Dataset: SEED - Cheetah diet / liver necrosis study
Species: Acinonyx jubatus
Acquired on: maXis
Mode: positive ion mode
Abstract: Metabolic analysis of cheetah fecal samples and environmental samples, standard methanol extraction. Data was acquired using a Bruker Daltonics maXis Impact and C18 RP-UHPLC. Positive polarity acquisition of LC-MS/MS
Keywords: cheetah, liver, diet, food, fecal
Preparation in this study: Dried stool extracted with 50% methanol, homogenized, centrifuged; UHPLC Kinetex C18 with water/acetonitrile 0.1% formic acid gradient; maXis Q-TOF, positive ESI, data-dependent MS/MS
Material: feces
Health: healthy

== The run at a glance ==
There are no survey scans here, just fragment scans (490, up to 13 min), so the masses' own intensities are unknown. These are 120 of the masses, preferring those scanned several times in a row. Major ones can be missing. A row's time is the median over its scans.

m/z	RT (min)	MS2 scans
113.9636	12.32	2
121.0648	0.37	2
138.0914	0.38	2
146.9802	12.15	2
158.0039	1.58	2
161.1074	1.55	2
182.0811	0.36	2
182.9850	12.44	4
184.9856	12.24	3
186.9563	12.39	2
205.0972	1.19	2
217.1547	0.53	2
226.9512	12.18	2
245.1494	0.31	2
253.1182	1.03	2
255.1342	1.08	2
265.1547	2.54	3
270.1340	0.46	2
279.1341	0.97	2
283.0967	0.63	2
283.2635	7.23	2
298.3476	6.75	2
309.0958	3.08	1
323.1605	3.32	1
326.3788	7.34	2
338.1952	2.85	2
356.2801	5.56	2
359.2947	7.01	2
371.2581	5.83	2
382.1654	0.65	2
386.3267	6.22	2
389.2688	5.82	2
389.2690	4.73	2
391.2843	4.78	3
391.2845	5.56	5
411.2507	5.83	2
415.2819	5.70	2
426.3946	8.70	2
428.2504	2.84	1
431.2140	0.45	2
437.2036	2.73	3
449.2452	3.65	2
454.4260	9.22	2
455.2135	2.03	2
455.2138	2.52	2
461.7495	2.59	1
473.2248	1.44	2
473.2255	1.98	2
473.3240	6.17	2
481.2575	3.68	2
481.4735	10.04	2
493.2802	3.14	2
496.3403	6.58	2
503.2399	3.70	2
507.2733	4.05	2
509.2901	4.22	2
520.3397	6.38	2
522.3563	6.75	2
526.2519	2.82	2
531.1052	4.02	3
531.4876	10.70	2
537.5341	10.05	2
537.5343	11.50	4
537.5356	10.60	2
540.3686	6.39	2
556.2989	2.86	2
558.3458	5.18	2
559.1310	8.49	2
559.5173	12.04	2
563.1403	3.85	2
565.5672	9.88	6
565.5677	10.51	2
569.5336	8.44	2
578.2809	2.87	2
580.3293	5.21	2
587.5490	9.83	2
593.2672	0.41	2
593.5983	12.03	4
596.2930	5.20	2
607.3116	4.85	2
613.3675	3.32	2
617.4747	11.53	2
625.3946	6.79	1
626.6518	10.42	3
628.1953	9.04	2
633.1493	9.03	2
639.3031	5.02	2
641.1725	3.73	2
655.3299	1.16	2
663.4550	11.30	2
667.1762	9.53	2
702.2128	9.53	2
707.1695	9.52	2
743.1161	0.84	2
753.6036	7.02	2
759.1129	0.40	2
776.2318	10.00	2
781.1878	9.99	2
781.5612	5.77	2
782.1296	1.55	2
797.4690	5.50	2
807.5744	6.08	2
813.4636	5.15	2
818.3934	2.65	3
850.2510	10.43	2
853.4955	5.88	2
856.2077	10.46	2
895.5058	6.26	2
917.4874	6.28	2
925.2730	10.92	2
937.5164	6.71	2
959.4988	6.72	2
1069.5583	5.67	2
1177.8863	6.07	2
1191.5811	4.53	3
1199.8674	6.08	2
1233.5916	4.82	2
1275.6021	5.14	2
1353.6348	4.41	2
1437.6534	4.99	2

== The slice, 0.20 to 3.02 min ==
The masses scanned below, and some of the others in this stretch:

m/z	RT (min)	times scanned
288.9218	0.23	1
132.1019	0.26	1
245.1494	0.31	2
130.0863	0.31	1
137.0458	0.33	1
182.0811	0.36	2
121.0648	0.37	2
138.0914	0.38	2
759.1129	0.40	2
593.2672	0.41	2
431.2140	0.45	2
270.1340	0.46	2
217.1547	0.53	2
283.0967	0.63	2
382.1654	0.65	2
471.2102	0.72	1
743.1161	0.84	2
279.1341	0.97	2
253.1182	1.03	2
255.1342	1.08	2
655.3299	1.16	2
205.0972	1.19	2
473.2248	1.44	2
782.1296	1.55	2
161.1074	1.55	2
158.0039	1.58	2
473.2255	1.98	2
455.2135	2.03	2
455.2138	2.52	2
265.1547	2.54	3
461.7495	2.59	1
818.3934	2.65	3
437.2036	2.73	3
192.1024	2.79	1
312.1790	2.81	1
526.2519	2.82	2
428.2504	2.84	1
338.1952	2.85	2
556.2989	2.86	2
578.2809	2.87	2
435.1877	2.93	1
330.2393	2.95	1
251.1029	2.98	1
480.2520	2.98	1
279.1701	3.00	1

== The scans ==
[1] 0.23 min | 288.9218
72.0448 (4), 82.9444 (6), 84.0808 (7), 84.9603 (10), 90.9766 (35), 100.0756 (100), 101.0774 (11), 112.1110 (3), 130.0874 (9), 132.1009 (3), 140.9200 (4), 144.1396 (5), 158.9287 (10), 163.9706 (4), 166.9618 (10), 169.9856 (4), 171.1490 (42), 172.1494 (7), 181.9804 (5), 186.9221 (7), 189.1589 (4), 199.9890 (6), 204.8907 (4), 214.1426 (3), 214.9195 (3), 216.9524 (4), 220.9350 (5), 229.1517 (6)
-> By mass alone: 84.0808 C5H10N+. Formula: undetermined. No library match.

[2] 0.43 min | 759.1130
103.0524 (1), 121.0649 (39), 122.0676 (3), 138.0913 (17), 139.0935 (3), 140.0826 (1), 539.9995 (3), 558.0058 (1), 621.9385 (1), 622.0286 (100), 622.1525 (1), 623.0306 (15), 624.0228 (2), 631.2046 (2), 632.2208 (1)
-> By mass alone: 138.0913 C8H12NO+, 121.0649 C8H9O+. Formula: undetermined. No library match.

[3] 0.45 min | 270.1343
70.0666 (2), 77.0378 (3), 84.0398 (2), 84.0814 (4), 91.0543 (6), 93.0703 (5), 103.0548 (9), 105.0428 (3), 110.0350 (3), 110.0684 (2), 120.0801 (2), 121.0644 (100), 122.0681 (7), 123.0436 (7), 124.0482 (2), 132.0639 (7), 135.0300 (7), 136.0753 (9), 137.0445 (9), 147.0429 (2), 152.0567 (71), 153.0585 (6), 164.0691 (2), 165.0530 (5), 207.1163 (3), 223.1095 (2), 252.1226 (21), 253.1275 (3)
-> Ion C13H20NO5+, likely [M+H]+ of C13H19NO5; structure open. Likely class: Phenols. A better scan would help confirm this.
Peak formulas, by exact mass: 252.1226 C13H18NO4+; 137.0445 C4H9O5+; 136.0753 C8H10NO+; 123.0436 C7H7O2+; 121.0644 C8H9O+; 103.0548 C8H7+; 93.0703 C7H9+; 91.0543 C7H7+; 84.0814 C5H10N+

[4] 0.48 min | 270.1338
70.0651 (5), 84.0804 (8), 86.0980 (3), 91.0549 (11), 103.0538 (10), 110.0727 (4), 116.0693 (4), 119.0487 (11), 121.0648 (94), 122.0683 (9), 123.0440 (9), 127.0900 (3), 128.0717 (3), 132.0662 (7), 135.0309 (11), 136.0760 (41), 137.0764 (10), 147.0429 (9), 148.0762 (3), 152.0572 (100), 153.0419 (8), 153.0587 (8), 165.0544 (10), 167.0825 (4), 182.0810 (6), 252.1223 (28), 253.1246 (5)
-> Ion C13H20NO5+, likely [M+H]+ of C13H19NO5; structure open. A better scan would help confirm this.
Peak formulas, by exact mass: 252.1223 C13H18NO4+; 182.0810 C9H12NO3+; 165.0544 C9H9O3+; 136.0760 C8H10NO+; 135.0309 C7H5NO2+•; 132.0662 C5H10NO3+; 123.0440 C7H7O2+; 121.0648 C8H9O+; 119.0487 C8H7O+; 103.0538 C8H7+; 91.0549 C7H7+; 84.0804 C5H10N+; 70.0651 C4H8N+

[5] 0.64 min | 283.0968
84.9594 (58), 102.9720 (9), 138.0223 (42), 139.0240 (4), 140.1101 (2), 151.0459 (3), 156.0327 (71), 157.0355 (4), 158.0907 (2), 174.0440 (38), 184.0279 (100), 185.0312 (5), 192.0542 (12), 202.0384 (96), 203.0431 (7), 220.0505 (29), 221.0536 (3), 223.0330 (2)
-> Probably not a sample metabolite as such: calcium adduct ion, CaC11H19N2O4+.

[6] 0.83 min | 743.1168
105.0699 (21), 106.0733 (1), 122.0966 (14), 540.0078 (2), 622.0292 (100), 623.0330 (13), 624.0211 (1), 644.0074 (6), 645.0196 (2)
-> By mass alone: 122.0966 C8H12N+, 105.0699 C8H9+. Formula: undetermined. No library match.

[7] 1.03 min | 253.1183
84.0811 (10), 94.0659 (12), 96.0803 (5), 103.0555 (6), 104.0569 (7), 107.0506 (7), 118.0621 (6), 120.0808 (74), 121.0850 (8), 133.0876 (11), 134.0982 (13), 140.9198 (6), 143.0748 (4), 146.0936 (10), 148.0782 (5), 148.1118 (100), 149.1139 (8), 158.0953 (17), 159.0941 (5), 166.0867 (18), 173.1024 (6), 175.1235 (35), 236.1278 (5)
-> Best ion formula, uncertain: C12H17N2O4+.
Peak formulas, by exact mass: 175.1235 C11H15N2+; 166.0867 C9H12NO2+; 148.1118 C10H14N+; 120.0808 C8H10N+; 96.0803 C6H10N+; 94.0659 C6H8N+; 84.0811 C5H10N+

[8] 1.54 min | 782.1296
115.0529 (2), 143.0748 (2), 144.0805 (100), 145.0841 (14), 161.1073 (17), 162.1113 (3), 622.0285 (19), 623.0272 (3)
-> By mass alone: 161.1073 C10H13N2+, 144.0805 C10H10N+. Formula: undetermined. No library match.

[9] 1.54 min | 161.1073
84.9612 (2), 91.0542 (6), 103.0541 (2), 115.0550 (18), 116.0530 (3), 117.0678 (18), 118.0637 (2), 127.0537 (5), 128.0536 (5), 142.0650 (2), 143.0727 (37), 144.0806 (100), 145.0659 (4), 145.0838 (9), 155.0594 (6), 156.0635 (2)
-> Likely Tryptamine, NCCc1c[nH]c2ccccc12 (C10H12N2, [M+H]+). Likely class: Indoles and derivatives.
Peak formulas, by exact mass: 144.0806 C10H10N+; 143.0727 C10H9N+•; 115.0550 C9H7+; 91.0542 C7H7+
Structure candidates for C10H12N2 [M+H]+, most likely first: 0.83 Tryptamine, NCCc1c[nH]c2ccccc12; 0.17 none of these

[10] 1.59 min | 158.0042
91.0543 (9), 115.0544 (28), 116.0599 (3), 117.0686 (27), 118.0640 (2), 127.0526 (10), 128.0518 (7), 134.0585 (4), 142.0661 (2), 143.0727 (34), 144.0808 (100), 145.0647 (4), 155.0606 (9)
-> Formula: undetermined. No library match.

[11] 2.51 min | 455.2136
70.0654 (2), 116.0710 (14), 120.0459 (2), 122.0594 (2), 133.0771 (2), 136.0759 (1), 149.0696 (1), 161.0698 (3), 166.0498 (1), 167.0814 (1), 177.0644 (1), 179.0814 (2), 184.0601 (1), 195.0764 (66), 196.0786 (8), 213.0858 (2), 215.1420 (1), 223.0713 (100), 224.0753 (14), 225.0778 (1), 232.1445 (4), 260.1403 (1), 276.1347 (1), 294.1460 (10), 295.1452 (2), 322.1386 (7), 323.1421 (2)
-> Best ion formula, uncertain: C20H31N4O8+. This spectrum alone may not be enough to confirm it.
Peak formulas, by exact mass: 223.0713 C10H11N2O4+; 195.0764 C9H11N2O3+; 116.0710 C5H10NO2+

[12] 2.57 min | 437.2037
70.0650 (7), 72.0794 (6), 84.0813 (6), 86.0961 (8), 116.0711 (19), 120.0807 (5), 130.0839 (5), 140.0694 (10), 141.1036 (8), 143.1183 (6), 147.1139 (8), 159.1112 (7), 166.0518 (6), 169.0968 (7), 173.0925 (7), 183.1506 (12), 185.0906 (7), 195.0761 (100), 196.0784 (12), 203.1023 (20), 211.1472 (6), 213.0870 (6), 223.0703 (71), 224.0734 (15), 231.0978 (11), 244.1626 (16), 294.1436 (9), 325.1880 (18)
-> Best ion formula, uncertain: C20H29N4O7+. This spectrum alone may not be enough to confirm it.
Peak formulas, by exact mass: 325.1880 C15H25N4O4+; 231.0978 C9H15N2O5+; 213.0870 C9H13N2O4+; 203.1023 C8H15N2O4+; 195.0761 C9H11N2O3+; 173.0925 C7H13N2O3+; 169.0968 C8H13N2O2+; 143.1183 C7H15N2O+; 140.0694 C5H8N4O+•; 120.0807 C8H10N+; 116.0711 C5H10NO2+; 86.0961 C5H12N+; 84.0813 C5H10N+; 70.0650 C4H8N+

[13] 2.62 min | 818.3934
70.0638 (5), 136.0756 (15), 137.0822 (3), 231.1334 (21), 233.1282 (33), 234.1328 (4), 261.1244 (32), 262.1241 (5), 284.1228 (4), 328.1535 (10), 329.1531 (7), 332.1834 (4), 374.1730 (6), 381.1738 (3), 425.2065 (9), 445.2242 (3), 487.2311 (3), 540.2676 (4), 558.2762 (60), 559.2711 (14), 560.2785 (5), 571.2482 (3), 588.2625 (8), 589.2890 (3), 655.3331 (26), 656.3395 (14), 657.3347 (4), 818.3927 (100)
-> Best ion formula, uncertain: C38H56N7O13+.
Peak formulas, by exact mass: 818.3927 precursor; 588.2625 C23H38N7O11+; 558.2762 C24H40N5O10+; 540.2676 C24H38N5O9+; 425.2065 C24H29N2O5+; 381.1738 C12H25N6O8+; 374.1730 C20H20N7O+; 332.1834 C15H22N7O2+; 329.1531 C23H21O2+; 328.1535 C19H22NO4+; 261.1244 C14H17N2O3+; 233.1282 C13H17N2O2+; 231.1334 C10H19N2O4+; 137.0822 C6H9N4+; 136.0756 C8H10NO+

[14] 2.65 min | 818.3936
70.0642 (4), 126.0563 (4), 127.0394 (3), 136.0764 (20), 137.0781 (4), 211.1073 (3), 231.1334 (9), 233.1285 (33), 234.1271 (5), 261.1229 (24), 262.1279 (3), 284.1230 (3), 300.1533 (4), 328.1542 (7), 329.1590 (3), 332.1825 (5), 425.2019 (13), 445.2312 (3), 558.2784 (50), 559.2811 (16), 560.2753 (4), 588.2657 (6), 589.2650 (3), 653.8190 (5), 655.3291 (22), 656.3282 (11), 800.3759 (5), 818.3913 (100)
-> Best ion formula, uncertain: C38H56N7O13+.
Peak formulas, by exact mass: 818.3913 precursor; 655.3291 C29H47N6O11+; 589.2650 C31H41O11+; 560.2753 C32H38N3O6+; 328.1542 C19H22NO4+; 261.1229 C14H17N2O3+; 234.1271 C17H16N+; 233.1285 C13H17N2O2+; 231.1334 C10H19N2O4+; 211.1073 C10H15N2O3+; 136.0764 C8H10NO+; 127.0394 C6H7O3+; 70.0642 C4H8N+

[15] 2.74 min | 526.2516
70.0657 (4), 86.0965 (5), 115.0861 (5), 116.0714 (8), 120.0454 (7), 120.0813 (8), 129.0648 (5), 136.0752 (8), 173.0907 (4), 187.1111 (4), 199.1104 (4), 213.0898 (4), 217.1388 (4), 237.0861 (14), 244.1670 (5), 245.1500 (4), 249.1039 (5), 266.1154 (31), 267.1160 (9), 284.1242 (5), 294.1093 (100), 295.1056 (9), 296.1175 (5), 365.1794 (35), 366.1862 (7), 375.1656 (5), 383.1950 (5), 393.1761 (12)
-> By mass alone: 120.0813 C8H10N+, 86.0965 C5H12N+. Formula: undetermined. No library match.

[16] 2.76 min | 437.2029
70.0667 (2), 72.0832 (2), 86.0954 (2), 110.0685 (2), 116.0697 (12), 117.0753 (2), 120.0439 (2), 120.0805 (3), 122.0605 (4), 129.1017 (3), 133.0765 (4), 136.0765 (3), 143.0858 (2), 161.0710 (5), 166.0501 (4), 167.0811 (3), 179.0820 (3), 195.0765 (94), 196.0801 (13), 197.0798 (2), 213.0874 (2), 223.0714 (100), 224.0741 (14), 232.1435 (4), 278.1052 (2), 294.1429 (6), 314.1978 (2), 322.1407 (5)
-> Best ion formula, uncertain: C20H29N4O7+.
Peak formulas, by exact mass: 322.1407 C15H20N3O5+; 223.0714 C10H11N2O4+; 195.0765 C9H11N2O3+; 166.0501 C8H8NO3+; 161.0710 C9H9N2O+

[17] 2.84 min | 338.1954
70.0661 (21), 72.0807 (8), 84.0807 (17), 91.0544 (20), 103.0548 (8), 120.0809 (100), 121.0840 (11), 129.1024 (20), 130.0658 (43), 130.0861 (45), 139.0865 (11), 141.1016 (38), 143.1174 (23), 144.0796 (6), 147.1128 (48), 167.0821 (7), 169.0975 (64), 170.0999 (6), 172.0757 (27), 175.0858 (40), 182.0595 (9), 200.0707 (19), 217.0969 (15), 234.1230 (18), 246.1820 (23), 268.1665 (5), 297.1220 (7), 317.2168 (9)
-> By mass alone: 147.1128 C6H15N2O2+, 139.0865 C7H11N2O+, 130.0861 C6H12NO2+, 129.1024 C6H13N2O+, 120.0809 C8H10N+, 103.0548 C8H7+, 91.0544 C7H7+, 84.0807 C5H10N+, 72.0807 C4H10N+. Formula: undetermined. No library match.

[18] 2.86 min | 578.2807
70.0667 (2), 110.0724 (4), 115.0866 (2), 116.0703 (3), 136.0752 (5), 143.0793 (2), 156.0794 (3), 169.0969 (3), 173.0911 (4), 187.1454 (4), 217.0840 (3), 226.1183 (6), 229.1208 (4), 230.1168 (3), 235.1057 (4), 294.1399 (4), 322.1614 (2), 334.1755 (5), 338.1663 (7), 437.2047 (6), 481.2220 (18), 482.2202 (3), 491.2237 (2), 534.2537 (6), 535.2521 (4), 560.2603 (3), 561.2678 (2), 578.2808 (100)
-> Ion C25H41N5NaO9+, likely [M+Na]+ of C25H41N5O9; structure open. This ion alone may not settle the call.
Peak formulas, by exact mass: 578.2808 precursor; 535.2521 C24H38N3NaO9+•; 534.2537 C23H37N5NaO8+; 338.1663 C11H24N5O7+; 334.1755 C17H24N3O4+; 294.1399 C9H20N5O6+; 235.1057 C10H16N2NaO3+; 230.1168 C14H16NO2+; 226.1183 C10H16N3O3+; 217.0840 C11H14NaO3+; 169.0969 C8H13N2O2+; 156.0794 C9H11NNa+; 143.0793 C4H12N2NaO2+; 136.0752 C8H10NO+; 116.0703 C5H10NO2+; 115.0866 C5H11N2O+

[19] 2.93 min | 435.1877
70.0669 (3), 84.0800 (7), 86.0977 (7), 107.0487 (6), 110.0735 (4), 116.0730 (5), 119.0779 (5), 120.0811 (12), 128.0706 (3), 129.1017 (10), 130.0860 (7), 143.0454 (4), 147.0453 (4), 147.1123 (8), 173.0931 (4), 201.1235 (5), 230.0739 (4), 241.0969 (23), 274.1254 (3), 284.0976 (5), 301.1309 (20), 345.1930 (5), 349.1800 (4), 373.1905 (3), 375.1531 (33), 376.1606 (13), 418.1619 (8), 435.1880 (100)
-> Neutral losses: NH3 to 418.1619. By mass alone: 147.1123 C6H15N2O2+, 143.0454 C5H7N2O3+, 130.0860 C6H12NO2+, 128.0706 C6H10NO2+, 120.0811 C8H10N+. Formula: undetermined. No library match.

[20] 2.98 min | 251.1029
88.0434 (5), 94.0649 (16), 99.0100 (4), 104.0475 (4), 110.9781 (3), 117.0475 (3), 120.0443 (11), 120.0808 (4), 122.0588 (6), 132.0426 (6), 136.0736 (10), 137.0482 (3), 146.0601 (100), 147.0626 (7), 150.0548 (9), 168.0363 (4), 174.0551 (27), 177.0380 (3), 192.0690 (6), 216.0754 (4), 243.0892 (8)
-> Likely 2-acetamido-4-(2-aminophenyl)-4-oxobutanoic acid, CC(=O)NC(CC(=O)c1ccccc1N)C(=O)O (C12H14N2O4, [M+H]+).
Peak formulas, by exact mass: 174.0551 C10H8NO2+; 150.0548 C8H8NO2+; 146.0601 C9H8NO+; 120.0808 C8H10N+; 120.0443 C7H6NO+ (piece *C(=O)c1ccccc1N); 94.0649 C6H8N+ (piece *c1ccccc1N)
Structure candidates for C12H14N2O4 [M+H]+, most likely first: 0.83 2-acetamido-4-(2-aminophenyl)-4-oxobutanoic acid, CC(=O)NC(CC(=O)c1ccccc1N)C(=O)O; 0.17 none of these

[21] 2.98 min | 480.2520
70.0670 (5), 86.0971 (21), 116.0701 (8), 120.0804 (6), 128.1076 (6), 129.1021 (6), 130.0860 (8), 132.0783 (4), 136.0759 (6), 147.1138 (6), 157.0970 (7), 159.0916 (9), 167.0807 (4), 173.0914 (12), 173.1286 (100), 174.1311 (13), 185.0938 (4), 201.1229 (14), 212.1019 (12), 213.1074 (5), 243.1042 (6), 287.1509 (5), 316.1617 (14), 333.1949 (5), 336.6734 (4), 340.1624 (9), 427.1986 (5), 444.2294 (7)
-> By mass alone: 173.1286 C8H17N2O2+, 159.0916 C10H11N2+, 157.0970 C7H13N2O2+, 136.0759 C8H10NO+, 130.0860 C6H12NO2+, 129.1021 C6H13N2O+, 128.1076 C7H14NO+, 120.0804 C8H10N+, 116.0701 C5H10NO2+. Formula: undetermined. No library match.

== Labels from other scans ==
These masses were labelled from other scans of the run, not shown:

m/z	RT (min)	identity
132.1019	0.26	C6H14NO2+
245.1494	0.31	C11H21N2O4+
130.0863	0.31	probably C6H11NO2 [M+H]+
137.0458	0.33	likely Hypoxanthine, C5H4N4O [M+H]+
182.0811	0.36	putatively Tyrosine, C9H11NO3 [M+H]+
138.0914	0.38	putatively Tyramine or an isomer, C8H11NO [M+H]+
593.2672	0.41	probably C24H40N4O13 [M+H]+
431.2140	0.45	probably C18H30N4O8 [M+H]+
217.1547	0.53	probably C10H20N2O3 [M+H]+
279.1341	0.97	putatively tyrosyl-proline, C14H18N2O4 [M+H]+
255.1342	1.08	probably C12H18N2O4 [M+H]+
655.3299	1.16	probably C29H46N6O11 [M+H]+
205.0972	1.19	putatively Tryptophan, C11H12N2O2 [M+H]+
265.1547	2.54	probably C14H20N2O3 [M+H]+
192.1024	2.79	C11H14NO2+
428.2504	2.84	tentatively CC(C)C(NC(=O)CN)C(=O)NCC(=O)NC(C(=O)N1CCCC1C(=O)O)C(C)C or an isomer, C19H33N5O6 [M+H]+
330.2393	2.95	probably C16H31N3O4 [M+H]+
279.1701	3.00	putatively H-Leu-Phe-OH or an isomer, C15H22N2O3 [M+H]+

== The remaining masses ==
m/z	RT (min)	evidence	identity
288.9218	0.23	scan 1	unlabelled
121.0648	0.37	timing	probably [M+H-NH3]+ of the molecule that gives 138.0914 (putatively Tyramine or an isomer)
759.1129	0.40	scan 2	unlabelled
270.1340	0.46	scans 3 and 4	probably C13H19NO5 [M+H]+
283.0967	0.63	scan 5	probably a calcium adduct ion
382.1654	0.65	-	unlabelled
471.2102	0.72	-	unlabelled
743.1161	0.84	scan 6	unlabelled
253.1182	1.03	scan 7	tentatively C12H17N2O4+
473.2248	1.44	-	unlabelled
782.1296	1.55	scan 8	unlabelled
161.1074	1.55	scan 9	likely Tryptamine, C10H12N2 [M+H]+
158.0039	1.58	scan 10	unlabelled
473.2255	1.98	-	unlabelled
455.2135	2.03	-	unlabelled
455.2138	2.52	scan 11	tentatively C20H31N4O8+
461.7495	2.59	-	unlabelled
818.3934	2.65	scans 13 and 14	tentatively C38H56N7O13+
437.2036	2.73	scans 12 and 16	tentatively C20H29N4O7+
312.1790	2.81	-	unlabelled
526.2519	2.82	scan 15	unlabelled
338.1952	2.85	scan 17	unlabelled
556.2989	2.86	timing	probably [M+H]+ of the molecule that gives 578.2809 (C25H41N5O9)
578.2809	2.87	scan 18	probably C25H41N5O9 [M+Na]+
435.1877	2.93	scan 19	unlabelled
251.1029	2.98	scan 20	likely 2-acetamido-4-(2-aminophenyl)-4-oxobutanoic acid, C12H14N2O4 [M+H]+
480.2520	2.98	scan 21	unlabelled

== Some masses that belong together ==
- At 0.38 min, 2 masses probably come from one molecule, putatively Tyramine or an isomer (C8H11NO): 138.0914 [M+H]+ and 121.0648 [M+H-NH3]+.
- At 2.87 min, 2 masses probably come from one molecule, C25H41N5O9: 578.2809 [M+Na]+ and 556.2989 [M+H]+.